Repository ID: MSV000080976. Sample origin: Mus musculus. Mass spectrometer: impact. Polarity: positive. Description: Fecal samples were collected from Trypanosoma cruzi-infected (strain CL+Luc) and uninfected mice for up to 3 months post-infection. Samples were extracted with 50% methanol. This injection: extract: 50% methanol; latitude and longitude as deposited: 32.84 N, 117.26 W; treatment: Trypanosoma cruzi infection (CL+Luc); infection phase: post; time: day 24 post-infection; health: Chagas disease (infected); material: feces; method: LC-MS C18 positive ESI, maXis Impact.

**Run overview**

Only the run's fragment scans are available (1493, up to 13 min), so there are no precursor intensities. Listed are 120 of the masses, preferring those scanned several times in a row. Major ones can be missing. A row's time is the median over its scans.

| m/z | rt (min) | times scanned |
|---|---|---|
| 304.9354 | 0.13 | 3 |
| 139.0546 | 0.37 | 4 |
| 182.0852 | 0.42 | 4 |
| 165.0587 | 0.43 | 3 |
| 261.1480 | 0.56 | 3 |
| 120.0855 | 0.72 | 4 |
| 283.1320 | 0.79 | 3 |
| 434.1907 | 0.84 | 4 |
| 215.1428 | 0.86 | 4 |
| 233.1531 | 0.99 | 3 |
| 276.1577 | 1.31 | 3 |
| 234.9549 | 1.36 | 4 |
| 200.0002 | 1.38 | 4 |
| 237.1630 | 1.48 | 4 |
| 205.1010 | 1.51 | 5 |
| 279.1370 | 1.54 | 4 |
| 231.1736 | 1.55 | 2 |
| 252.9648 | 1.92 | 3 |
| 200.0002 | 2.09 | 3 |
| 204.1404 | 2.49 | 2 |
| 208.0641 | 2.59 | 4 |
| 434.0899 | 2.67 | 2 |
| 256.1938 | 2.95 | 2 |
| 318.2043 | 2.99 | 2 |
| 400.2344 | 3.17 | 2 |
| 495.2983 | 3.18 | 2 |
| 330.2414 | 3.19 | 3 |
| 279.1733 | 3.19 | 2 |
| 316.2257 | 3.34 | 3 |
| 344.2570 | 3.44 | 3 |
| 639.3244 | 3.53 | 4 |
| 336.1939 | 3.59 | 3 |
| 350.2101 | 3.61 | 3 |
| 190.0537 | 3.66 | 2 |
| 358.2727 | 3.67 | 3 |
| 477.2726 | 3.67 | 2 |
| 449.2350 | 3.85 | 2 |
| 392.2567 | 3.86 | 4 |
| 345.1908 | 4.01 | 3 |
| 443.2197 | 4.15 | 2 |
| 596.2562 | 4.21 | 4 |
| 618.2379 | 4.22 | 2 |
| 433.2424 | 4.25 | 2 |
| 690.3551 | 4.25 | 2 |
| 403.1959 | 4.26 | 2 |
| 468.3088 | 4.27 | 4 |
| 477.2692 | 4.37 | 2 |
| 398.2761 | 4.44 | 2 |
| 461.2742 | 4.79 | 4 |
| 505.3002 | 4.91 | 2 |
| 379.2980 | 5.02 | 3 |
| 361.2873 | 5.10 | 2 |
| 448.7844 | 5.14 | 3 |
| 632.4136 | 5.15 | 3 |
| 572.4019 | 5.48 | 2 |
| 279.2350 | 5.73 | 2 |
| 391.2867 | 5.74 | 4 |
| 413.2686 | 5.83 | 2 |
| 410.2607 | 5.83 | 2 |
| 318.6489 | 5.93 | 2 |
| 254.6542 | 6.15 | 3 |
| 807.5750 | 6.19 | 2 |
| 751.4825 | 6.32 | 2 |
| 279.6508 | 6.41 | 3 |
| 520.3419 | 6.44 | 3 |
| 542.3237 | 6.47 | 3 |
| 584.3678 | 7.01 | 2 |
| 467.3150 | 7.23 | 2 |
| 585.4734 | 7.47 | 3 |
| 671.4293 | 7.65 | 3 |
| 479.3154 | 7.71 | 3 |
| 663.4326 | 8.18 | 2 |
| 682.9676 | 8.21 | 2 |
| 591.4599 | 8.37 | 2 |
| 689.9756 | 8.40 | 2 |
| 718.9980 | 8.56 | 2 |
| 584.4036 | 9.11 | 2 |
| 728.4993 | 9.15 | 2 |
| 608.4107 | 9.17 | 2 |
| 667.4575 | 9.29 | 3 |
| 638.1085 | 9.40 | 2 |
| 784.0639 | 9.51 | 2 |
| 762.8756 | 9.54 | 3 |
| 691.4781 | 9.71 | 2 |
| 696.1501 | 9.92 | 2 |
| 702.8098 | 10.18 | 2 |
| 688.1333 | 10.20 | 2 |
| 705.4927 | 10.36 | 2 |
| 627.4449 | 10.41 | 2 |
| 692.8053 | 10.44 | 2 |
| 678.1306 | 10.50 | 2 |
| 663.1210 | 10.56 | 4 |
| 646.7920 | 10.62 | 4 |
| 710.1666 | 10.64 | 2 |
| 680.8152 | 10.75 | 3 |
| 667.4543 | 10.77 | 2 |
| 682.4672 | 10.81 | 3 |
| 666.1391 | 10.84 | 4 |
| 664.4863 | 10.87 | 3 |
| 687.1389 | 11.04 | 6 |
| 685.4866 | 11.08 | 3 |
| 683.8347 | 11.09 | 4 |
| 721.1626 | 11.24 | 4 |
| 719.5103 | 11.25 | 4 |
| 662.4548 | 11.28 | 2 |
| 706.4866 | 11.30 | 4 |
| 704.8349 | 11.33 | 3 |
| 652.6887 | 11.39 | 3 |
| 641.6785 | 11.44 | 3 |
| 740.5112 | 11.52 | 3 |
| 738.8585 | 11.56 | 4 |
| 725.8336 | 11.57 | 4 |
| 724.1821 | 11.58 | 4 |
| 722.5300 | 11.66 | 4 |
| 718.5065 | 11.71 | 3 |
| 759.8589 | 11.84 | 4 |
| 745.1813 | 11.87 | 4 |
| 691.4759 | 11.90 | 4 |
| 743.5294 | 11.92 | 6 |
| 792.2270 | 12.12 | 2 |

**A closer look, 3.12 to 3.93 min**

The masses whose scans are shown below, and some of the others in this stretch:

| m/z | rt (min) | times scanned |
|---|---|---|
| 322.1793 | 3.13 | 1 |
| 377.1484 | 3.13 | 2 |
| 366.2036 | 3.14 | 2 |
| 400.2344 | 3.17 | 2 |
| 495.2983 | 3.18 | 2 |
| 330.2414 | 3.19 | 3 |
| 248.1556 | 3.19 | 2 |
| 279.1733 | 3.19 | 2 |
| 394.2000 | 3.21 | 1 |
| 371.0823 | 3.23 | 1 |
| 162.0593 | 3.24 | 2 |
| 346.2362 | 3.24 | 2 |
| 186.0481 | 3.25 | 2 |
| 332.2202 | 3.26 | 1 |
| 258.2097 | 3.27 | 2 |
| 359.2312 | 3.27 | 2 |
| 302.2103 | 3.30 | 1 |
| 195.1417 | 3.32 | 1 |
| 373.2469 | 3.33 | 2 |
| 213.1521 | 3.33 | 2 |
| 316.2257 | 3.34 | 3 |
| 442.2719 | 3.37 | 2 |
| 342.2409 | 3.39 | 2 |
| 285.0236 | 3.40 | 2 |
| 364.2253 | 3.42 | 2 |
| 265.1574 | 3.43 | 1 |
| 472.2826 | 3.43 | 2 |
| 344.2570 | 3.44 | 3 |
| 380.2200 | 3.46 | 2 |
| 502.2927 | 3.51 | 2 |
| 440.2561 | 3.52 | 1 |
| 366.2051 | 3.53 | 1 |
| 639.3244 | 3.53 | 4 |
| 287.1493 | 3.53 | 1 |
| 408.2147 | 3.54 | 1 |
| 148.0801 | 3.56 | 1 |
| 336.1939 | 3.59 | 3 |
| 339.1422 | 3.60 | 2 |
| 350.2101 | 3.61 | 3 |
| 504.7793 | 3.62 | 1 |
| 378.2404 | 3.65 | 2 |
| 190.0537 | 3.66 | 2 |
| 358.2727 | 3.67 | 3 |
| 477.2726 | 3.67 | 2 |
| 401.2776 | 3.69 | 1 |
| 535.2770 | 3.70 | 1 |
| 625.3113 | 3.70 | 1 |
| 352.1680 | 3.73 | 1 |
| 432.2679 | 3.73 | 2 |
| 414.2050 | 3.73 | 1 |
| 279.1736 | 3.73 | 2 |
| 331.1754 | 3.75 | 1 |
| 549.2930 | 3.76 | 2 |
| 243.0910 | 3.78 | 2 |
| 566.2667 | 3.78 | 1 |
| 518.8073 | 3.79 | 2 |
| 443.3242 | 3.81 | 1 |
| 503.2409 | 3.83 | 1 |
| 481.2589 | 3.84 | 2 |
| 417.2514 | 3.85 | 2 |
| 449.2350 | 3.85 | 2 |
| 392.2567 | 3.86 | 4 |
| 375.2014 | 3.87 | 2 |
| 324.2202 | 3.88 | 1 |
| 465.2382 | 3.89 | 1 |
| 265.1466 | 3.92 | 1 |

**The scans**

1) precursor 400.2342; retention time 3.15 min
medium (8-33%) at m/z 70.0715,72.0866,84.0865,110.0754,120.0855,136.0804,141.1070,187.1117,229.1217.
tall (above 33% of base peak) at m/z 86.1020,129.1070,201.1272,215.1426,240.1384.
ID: No formula scored well. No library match.

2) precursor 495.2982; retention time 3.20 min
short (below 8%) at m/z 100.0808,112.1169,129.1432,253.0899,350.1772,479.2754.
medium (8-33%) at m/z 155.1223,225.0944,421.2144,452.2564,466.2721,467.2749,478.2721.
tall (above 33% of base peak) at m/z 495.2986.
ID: C28H39N4O4+; most likely C28H38N4O4 as [M+H]+. No structure assigned. (p = 0.77). Likely class: Macrolactams.
Structure candidates for C28H38N4O4 [M+H]+, most likely first: O=C1CC2NCCCNCCCCN(CCCN1)C(=O)CCc1ccc(O)c(c1)Oc1ccc2cc1 (in silico), p=17%; not listed, p=83%
Peak assignments: 253.0899 C19H11N+•; 350.1772 C22H24NO3+; 421.2144 C25H29N2O4+ (C3H10N2 lost); 452.2564 C26H34N3O4+ (C2H5N lost); 466.2721 C27H36N3O4+ (CH3N lost); 478.2721 C28H36N3O4+ (NH3 lost); 495.2986 C28H39N4O4+ (precursor)

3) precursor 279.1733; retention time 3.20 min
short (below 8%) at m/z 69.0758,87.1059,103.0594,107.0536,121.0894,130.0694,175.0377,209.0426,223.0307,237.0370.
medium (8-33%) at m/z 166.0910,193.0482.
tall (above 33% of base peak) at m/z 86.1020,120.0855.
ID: Ion formula probably C15H23N2O3+. A better scan would help confirm this. Some main peaks are unassigned, so the spectrum may be mixed.

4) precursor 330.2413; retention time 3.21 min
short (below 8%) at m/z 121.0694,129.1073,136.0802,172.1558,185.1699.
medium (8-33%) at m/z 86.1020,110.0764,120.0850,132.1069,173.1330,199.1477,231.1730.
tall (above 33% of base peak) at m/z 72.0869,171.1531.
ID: Ion formula probably C16H32N3O4+. A better scan would help confirm this. Some main peaks are unassigned, so the spectrum may be mixed.

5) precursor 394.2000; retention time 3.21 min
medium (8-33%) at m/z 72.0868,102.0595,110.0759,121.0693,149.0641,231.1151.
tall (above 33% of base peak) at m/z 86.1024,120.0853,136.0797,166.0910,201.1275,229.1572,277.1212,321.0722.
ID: Ion formula C19H28N3O6+; adduct and structure open. A better scan would help confirm this. Some main peaks are unassigned, so the spectrum may be mixed.

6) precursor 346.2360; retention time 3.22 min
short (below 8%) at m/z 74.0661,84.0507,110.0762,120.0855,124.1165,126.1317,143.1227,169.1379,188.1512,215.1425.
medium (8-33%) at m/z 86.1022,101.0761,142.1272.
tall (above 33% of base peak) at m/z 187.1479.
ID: C16H32N3O5+; most likely C16H31N3O5 as [M+H]+. No structure assigned. A better scan would help confirm this. (p = 0.76).
Peak assignments: 187.1479 C14H19+

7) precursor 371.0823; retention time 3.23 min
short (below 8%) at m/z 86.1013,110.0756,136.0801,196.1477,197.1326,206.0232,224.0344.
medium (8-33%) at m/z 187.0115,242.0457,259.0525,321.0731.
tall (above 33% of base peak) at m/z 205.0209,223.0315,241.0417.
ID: Reads as metal adduct ion. A better scan would help confirm this. (p = 0.68)

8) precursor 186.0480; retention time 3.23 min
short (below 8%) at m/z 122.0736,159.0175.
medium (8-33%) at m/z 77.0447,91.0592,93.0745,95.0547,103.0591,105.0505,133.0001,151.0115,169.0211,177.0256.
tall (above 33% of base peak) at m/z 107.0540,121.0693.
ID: Neutral losses: NH3 to 169.0211, H2O + NH3 to 151.0115. No formula scored well. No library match.

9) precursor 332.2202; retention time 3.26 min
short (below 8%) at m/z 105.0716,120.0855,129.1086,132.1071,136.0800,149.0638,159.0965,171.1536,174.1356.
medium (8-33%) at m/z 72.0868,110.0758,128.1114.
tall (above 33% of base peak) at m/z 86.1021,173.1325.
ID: Ion formula probably C15H30N3O5+. (p = 0.68).
Structure candidates for C15H29N3O5 [M+H]+, most likely first: Ser-Leu-Leu, CC(C)CC(NC(=O)C(CC(C)C)NC(=O)C(N)CO)C(=O)O, p=15%; Ser-Ile-Ile, CCC(C)C(NC(=O)C(NC(=O)C(N)CO)C(C)CC)C(=O)O, p=4%; Thr-Val-Leu, CC(C)CC(NC(=O)C(NC(=O)C(N)C(C)O)C(C)C)C(=O)O, p=4%; Ser-Ile-Leu, CCC(C)C(NC(=O)C(N)CO)C(=O)NC(CC(C)C)C(=O)O, p=4%; Ser-Leu-Ile, CCC(C)C(NC(=O)C(CC(C)C)NC(=O)C(N)CO)C(=O)O, p=3%; not listed, p=70%
Peak assignments: 173.1325 C13H17+

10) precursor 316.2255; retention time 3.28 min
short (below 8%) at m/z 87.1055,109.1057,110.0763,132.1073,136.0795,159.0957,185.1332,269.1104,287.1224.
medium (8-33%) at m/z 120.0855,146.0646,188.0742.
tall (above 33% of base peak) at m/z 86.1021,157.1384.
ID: Ion formula probably C15H30N3O4+. A better scan would help confirm this. Some main peaks are unassigned, so the spectrum may be mixed.

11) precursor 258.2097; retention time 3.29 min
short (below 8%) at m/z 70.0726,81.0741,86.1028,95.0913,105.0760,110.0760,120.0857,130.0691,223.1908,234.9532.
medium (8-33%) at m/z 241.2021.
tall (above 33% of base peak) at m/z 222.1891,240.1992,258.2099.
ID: Ion formula probably C14H28NO3+. A better scan would help confirm this. (p = 0.72).
Structure candidates for C14H27NO3 [M+H]+, most likely first: CC1NC(CCCCCCCC(=O)O)CCC1O, p=13%; not listed, p=87%
Peak assignments: 240.1992 C14H26NO2+ (H2O lost); 258.2099 C14H28NO3+ (precursor)

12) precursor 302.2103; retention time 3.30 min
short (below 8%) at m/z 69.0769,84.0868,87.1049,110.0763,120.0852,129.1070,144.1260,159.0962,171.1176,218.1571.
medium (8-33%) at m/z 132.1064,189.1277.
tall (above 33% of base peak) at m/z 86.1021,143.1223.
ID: Ion formula probably C14H28N3O4+. Some main peaks are unassigned, so the spectrum may be mixed.

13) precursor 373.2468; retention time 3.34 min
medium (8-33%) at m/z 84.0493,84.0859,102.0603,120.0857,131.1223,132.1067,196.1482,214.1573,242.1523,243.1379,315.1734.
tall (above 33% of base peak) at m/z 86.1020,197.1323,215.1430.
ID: C17H33N4O5+; most likely C17H32N4O5 as [M+H]+. No structure assigned.

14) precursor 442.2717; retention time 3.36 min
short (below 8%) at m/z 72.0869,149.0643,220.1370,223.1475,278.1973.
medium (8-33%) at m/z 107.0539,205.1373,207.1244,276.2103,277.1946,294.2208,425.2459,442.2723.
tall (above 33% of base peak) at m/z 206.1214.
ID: Ion formula probably C25H36N3O4+. A better scan would help confirm this. Some main peaks are unassigned, so the spectrum may be mixed.

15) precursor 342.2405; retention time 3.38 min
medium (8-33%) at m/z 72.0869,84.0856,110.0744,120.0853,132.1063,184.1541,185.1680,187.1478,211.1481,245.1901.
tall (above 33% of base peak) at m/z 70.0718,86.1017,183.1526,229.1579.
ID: C17H32N3O4+; most likely C17H31N3O4 as [M+H]+. No structure assigned. Some main peaks are unassigned, so the spectrum may be mixed.

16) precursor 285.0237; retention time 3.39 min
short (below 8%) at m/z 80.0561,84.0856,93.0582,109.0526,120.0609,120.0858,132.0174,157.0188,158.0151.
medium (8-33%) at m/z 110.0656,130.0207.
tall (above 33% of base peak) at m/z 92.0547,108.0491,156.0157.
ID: [M+H]+ of C10H9ClN4O2S, probably Sulfachloropyridazine, Nc1ccc(S(=O)(=O)Nc2ccc(Cl)nn2)cc1. Some main peaks are unassigned, so the spectrum may be mixed.

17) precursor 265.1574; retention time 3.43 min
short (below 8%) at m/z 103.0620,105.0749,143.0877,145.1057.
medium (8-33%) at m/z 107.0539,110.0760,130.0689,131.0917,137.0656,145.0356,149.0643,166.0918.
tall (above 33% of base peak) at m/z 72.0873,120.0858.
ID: Ion formula C14H21N2O3+; adduct and structure open. Some main peaks are unassigned, so the spectrum may be mixed.

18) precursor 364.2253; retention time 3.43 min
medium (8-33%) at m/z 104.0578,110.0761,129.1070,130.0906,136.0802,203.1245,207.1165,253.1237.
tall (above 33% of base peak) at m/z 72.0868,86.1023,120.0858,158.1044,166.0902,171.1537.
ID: Elutes with scan 15, and together they fit one molecule, C17H31N3O4, as [M+H]+ there and [M+Na]+ here. From this scan alone: Ion formula probably C19H30N3O4+. A better scan would help confirm this. Some main peaks are unassigned, so the spectrum may be mixed.

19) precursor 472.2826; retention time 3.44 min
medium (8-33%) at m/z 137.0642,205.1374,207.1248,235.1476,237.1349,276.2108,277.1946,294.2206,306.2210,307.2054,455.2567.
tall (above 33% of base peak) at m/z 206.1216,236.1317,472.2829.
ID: Ion formula probably C26H38N3O5+.

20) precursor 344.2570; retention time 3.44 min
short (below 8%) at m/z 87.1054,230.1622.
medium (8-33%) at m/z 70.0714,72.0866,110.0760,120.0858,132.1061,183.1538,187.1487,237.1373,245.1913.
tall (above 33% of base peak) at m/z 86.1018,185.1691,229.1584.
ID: C17H34N3O4+; most likely C17H33N3O4 as [M+H]+. No structure assigned. Some main peaks are unassigned, so the spectrum may be mixed.

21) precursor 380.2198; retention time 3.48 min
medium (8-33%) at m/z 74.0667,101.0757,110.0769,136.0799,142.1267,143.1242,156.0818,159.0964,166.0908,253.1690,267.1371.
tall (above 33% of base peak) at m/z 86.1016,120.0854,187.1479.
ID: Ion formula C19H30N3O5+; adduct and structure open. A better scan would help confirm this.

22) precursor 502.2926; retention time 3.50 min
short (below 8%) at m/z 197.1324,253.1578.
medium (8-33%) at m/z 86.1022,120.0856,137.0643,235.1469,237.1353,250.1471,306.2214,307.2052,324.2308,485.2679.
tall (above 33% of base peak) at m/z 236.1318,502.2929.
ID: Ion formula probably C27H40N3O6+. (p = 0.60).
Structure candidates for C27H39N3O6 [M+H]+, most likely first: COc1cc(CCC(=O)NCCCN(CCCCN)C(=O)CCc2ccc(O)c(OC)c2)ccc1O (in silico), p=9%; COc1cc(CCC(=O)NCCCCNCCCNC(=O)CCc2ccc(O)c(OC)c2)ccc1O (in silico), p=4%; not listed, p=87%
Peak assignments: 197.1324 C15H17+; 235.1469 C13H19N2O2+; 236.1318 C16H16N2+•; 250.1471 C14H20NO3+; 253.1578 C13H21N2O3+; 324.2308 C17H30N3O3+; 485.2679 C27H37N2O6+ (NH3 lost); 502.2929 C27H40N3O6+ (precursor)

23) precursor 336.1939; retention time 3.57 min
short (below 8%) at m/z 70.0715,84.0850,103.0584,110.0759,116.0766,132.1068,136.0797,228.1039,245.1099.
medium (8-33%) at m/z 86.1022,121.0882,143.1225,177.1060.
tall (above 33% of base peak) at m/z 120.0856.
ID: Ion formula C17H26N3O4+; adduct and structure open. A better scan would help confirm this. Some main peaks are unassigned, so the spectrum may be mixed.

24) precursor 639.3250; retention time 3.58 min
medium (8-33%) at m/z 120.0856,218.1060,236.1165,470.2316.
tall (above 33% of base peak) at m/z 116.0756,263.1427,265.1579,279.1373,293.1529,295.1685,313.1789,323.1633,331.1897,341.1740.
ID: Ion formula probably C30H47N4O11+. (p = 0.64).
Structure candidates for C30H46N4O11 [M+H]+, most likely first: CC(C)CC(NC(=O)C(NCC(=O)C(O)C(O)C(O)CO)C(C)O)C(=O)NC(Cc1ccccc1)C(=O)N1CCCC1C(=O)O (in silico), p=14%; not listed, p=86%
Peak assignments: 218.1060 C12H14N2O2+•; 236.1165 C12H16N2O3+•; 265.1579 C14H21N2O3+; 279.1373 C14H19N2O4+; 293.1529 C15H21N2O4+; 295.1685 C15H23N2O4+; 313.1789 C15H25N2O5+; 323.1633 C16H23N2O5+; 331.1897 C15H27N2O6+; 341.1740 C16H25N2O6+

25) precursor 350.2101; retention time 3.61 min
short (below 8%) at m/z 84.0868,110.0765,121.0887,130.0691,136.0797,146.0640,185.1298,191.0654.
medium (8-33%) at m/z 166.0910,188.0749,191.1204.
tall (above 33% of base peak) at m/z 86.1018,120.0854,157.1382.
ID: Ion formula C18H28N3O4+; adduct and structure open. A better scan would help confirm this. Some main peaks are unassigned, so the spectrum may be mixed.

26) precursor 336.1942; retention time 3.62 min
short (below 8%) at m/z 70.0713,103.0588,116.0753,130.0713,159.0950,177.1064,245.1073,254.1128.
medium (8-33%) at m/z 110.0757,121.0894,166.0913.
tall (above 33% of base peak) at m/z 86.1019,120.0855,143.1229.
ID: Ion formula C17H26N3O4+; adduct and structure open. Some main peaks are unassigned, so the spectrum may be mixed.

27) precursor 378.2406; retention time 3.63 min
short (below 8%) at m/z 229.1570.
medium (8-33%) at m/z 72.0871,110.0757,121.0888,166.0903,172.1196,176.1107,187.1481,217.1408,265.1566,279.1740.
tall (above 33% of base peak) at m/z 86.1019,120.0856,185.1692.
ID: Ion formula probably C20H32N3O4+. Some main peaks are unassigned, so the spectrum may be mixed.

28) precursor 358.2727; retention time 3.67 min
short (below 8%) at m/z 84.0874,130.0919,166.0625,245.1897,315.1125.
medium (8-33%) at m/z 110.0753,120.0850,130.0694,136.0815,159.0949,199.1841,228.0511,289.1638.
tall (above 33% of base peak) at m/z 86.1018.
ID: Ion formula C18H36N3O4+; adduct and structure open. A better scan would help confirm this. Some main peaks are unassigned, so the spectrum may be mixed.

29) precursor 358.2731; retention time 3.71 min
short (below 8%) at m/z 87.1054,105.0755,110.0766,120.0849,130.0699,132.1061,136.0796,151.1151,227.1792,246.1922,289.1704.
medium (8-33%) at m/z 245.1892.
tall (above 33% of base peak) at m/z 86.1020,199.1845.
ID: Ion formula probably C18H36N3O4+. Some main peaks are unassigned, so the spectrum may be mixed.

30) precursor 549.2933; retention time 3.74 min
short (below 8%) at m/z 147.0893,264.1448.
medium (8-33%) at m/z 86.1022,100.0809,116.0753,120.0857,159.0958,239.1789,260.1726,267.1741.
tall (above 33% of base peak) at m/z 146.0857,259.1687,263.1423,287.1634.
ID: Ion formula probably C27H41N4O8+. (p = 0.63).
Peak assignments: 146.0857 C9H10N2+•; 263.1423 C14H19N2O3+; 287.1634 C13H23N2O5+

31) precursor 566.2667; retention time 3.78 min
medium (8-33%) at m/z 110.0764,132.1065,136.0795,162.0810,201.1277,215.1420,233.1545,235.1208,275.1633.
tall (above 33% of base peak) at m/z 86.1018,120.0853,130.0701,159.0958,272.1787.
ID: No formula scored well. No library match.

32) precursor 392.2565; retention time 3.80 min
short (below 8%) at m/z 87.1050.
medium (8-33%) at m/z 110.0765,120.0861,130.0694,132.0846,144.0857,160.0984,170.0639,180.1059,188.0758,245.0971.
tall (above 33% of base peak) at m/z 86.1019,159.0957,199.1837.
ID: C21H34N3O4+; most likely C21H33N3O4 as [M+H]+. No structure assigned. Some main peaks are unassigned, so the spectrum may be mixed.

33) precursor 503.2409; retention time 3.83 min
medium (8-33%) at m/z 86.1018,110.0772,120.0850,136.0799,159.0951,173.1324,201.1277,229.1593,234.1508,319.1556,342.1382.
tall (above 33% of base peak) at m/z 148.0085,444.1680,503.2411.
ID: C21H40N2NaO8S+; most likely C21H40N2O8S as [M+Na]+. No structure assigned. (p = 0.86). Likely class: Fatty Acyls. A better scan would help confirm this.
Structure candidates for C21H40N2O8S [M+Na]+, most likely first: C[N+](C)(C)CC(CC(=O)[O-])OC(=O)CCCCCCCCCCC(=O)NCCS(=O)(=O)O (in silico), p=18%; not listed, p=82%
Peak assignments: 120.0850 C5H14NS+; 136.0799 C5H14NOS+; 159.0951 C7H15N2S+; 234.1508 C14H20NO2+; 342.1382 C14H25NNaO5S+; 444.1680 C18H31NNaO8S+ (C3H9N lost)

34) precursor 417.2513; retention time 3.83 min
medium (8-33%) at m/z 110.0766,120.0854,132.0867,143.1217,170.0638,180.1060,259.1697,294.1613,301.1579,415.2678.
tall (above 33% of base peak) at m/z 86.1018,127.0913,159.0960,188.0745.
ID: Ion formula C22H33N4O4+; adduct and structure open. Some main peaks are unassigned, so the spectrum may be mixed.

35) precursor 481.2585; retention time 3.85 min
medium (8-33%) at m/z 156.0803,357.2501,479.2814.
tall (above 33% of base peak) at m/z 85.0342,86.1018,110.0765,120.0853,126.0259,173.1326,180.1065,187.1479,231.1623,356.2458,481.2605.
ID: Elutes with scan 33, and together they fit one molecule, C21H40N2O8S, as [M+Na]+ there and [M+H]+ here. That would make the ion C21H41N2O8S+.
Structure candidates for C21H40N2O8S [M+H]+, most likely first: C[N+](C)(C)CC(CC(=O)[O-])OC(=O)CCCCCCCCCCC(=O)NCCS(=O)(=O)O (in silico), p=18%; not listed, p=82%
Peak assignments: 120.0853 C5H14NS+; 126.0259 C5H6N2S+•; 173.1326 C13H17+; 180.1065 C7H18NO2S+; 187.1479 C14H19+; 231.1623 C12H23O4+; 356.2458 C19H34NO5+; 481.2605 C21H41N2O8S+ (precursor)

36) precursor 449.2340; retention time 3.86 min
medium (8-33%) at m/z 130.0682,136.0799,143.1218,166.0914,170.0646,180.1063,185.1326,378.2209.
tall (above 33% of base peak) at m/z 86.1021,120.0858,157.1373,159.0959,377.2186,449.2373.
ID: No formula scored well. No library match.

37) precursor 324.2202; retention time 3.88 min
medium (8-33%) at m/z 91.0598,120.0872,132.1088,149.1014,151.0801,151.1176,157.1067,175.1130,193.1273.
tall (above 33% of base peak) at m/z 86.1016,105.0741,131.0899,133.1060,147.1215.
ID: Ion formula probably C18H30NO4+. Some main peaks are unassigned, so the spectrum may be mixed.

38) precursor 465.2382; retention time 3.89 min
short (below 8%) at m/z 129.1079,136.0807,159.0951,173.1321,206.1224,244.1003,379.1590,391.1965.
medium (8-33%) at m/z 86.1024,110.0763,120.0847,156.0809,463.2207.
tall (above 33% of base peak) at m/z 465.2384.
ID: Ion formula probably C25H34N2NaO5+. This ion alone may not settle the call.

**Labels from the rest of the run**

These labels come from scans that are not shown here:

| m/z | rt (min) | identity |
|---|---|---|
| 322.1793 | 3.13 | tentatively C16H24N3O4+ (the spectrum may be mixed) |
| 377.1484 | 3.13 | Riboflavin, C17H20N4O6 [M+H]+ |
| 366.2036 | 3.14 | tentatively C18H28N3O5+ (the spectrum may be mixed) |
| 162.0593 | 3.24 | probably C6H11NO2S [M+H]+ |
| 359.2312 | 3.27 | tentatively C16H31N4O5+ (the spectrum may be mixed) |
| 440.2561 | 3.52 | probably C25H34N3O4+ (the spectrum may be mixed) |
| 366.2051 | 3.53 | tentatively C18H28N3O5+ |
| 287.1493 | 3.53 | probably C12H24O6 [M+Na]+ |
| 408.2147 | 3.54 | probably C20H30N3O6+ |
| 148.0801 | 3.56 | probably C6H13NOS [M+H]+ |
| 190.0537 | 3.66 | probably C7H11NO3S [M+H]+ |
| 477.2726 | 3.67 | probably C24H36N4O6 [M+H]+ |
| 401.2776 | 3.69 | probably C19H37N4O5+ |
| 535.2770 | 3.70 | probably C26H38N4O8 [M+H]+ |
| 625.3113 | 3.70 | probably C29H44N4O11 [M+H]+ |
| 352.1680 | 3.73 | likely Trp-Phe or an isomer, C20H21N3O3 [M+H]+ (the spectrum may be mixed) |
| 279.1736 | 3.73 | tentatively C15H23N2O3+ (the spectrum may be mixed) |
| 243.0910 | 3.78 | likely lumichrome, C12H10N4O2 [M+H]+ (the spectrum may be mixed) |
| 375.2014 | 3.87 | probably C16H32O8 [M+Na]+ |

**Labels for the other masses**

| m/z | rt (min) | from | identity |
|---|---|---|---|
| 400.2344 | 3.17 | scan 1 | unlabelled |
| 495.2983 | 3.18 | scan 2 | probably C28H38N4O4 [M+H]+ |
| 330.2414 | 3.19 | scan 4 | tentatively C16H32N3O4+ (the spectrum may be mixed) |
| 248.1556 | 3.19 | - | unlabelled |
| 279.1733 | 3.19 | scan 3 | tentatively C15H23N2O3+ (the spectrum may be mixed) |
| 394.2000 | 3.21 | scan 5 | probably C19H28N3O6+ (the spectrum may be mixed) |
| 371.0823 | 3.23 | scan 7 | probably a metal adduct ion |
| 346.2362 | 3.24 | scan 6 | probably C16H31N3O5 [M+H]+ |
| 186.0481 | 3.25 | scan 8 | unlabelled |
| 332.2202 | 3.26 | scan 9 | tentatively C15H30N3O5+ |
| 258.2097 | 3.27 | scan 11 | tentatively C14H28NO3+ |
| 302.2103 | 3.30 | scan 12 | tentatively C14H28N3O4+ (the spectrum may be mixed) |
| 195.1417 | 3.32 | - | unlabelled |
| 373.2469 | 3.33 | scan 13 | probably C17H32N4O5 [M+H]+ |
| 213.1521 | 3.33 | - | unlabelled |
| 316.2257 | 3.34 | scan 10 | tentatively C15H30N3O4+ (the spectrum may be mixed) |
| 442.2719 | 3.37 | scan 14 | tentatively C25H36N3O4+ (the spectrum may be mixed) |
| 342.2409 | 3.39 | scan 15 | probably C17H31N3O4 [M+H]+ (the spectrum may be mixed) |
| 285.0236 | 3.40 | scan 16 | likely Sulfachloropyridazine, C10H9ClN4O2S [M+H]+ (the spectrum may be mixed), often an added standard |
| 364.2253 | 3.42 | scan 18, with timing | tentatively C19H30N3O4+ (the spectrum may be mixed), though it may just be [M+Na]+ of the molecule that gives 342.2409 (C17H31N3O4) |
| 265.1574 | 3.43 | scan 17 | probably C14H21N2O3+ (the spectrum may be mixed) |
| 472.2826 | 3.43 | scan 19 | tentatively C26H38N3O5+ |
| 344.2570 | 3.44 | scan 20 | probably C17H33N3O4 [M+H]+ (the spectrum may be mixed) |
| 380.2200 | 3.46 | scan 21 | probably C19H30N3O5+ |
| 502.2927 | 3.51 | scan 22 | tentatively C27H40N3O6+ |
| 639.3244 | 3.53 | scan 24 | tentatively C30H47N4O11+ |
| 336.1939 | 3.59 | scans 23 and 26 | probably C17H26N3O4+ (the spectrum may be mixed) |
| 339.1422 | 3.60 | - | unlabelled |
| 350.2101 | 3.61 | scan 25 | probably C18H28N3O4+ (the spectrum may be mixed) |
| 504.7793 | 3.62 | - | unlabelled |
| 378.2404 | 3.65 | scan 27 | tentatively C20H32N3O4+ (the spectrum may be mixed) |
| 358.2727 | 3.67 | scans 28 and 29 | probably C18H36N3O4+ (the spectrum may be mixed) |
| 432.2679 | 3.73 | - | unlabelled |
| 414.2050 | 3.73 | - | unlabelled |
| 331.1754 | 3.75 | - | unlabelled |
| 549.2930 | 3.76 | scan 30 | tentatively C27H41N4O8+ |
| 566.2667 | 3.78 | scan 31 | unlabelled |
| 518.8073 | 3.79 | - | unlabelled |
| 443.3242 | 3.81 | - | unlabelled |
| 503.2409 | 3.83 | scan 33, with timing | probably [M+Na]+ of the molecule that gives 481.2589 (C21H40N2O8S) |
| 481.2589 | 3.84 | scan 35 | probably C21H40N2O8S [M+H]+ |
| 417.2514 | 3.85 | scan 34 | probably C22H33N4O4+ (the spectrum may be mixed) |
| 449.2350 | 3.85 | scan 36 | unlabelled |
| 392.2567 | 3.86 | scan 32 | probably C21H33N3O4 [M+H]+ (the spectrum may be mixed) |
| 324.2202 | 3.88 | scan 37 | tentatively C18H30NO4+ (the spectrum may be mixed) |
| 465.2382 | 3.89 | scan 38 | tentatively C25H34N2NaO5+ |
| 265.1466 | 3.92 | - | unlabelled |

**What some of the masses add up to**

- At 3.84 min, 2 masses probably come from one molecule, C21H40N2O8S: 481.2589 [M+H]+ and 503.2409 [M+Na]+.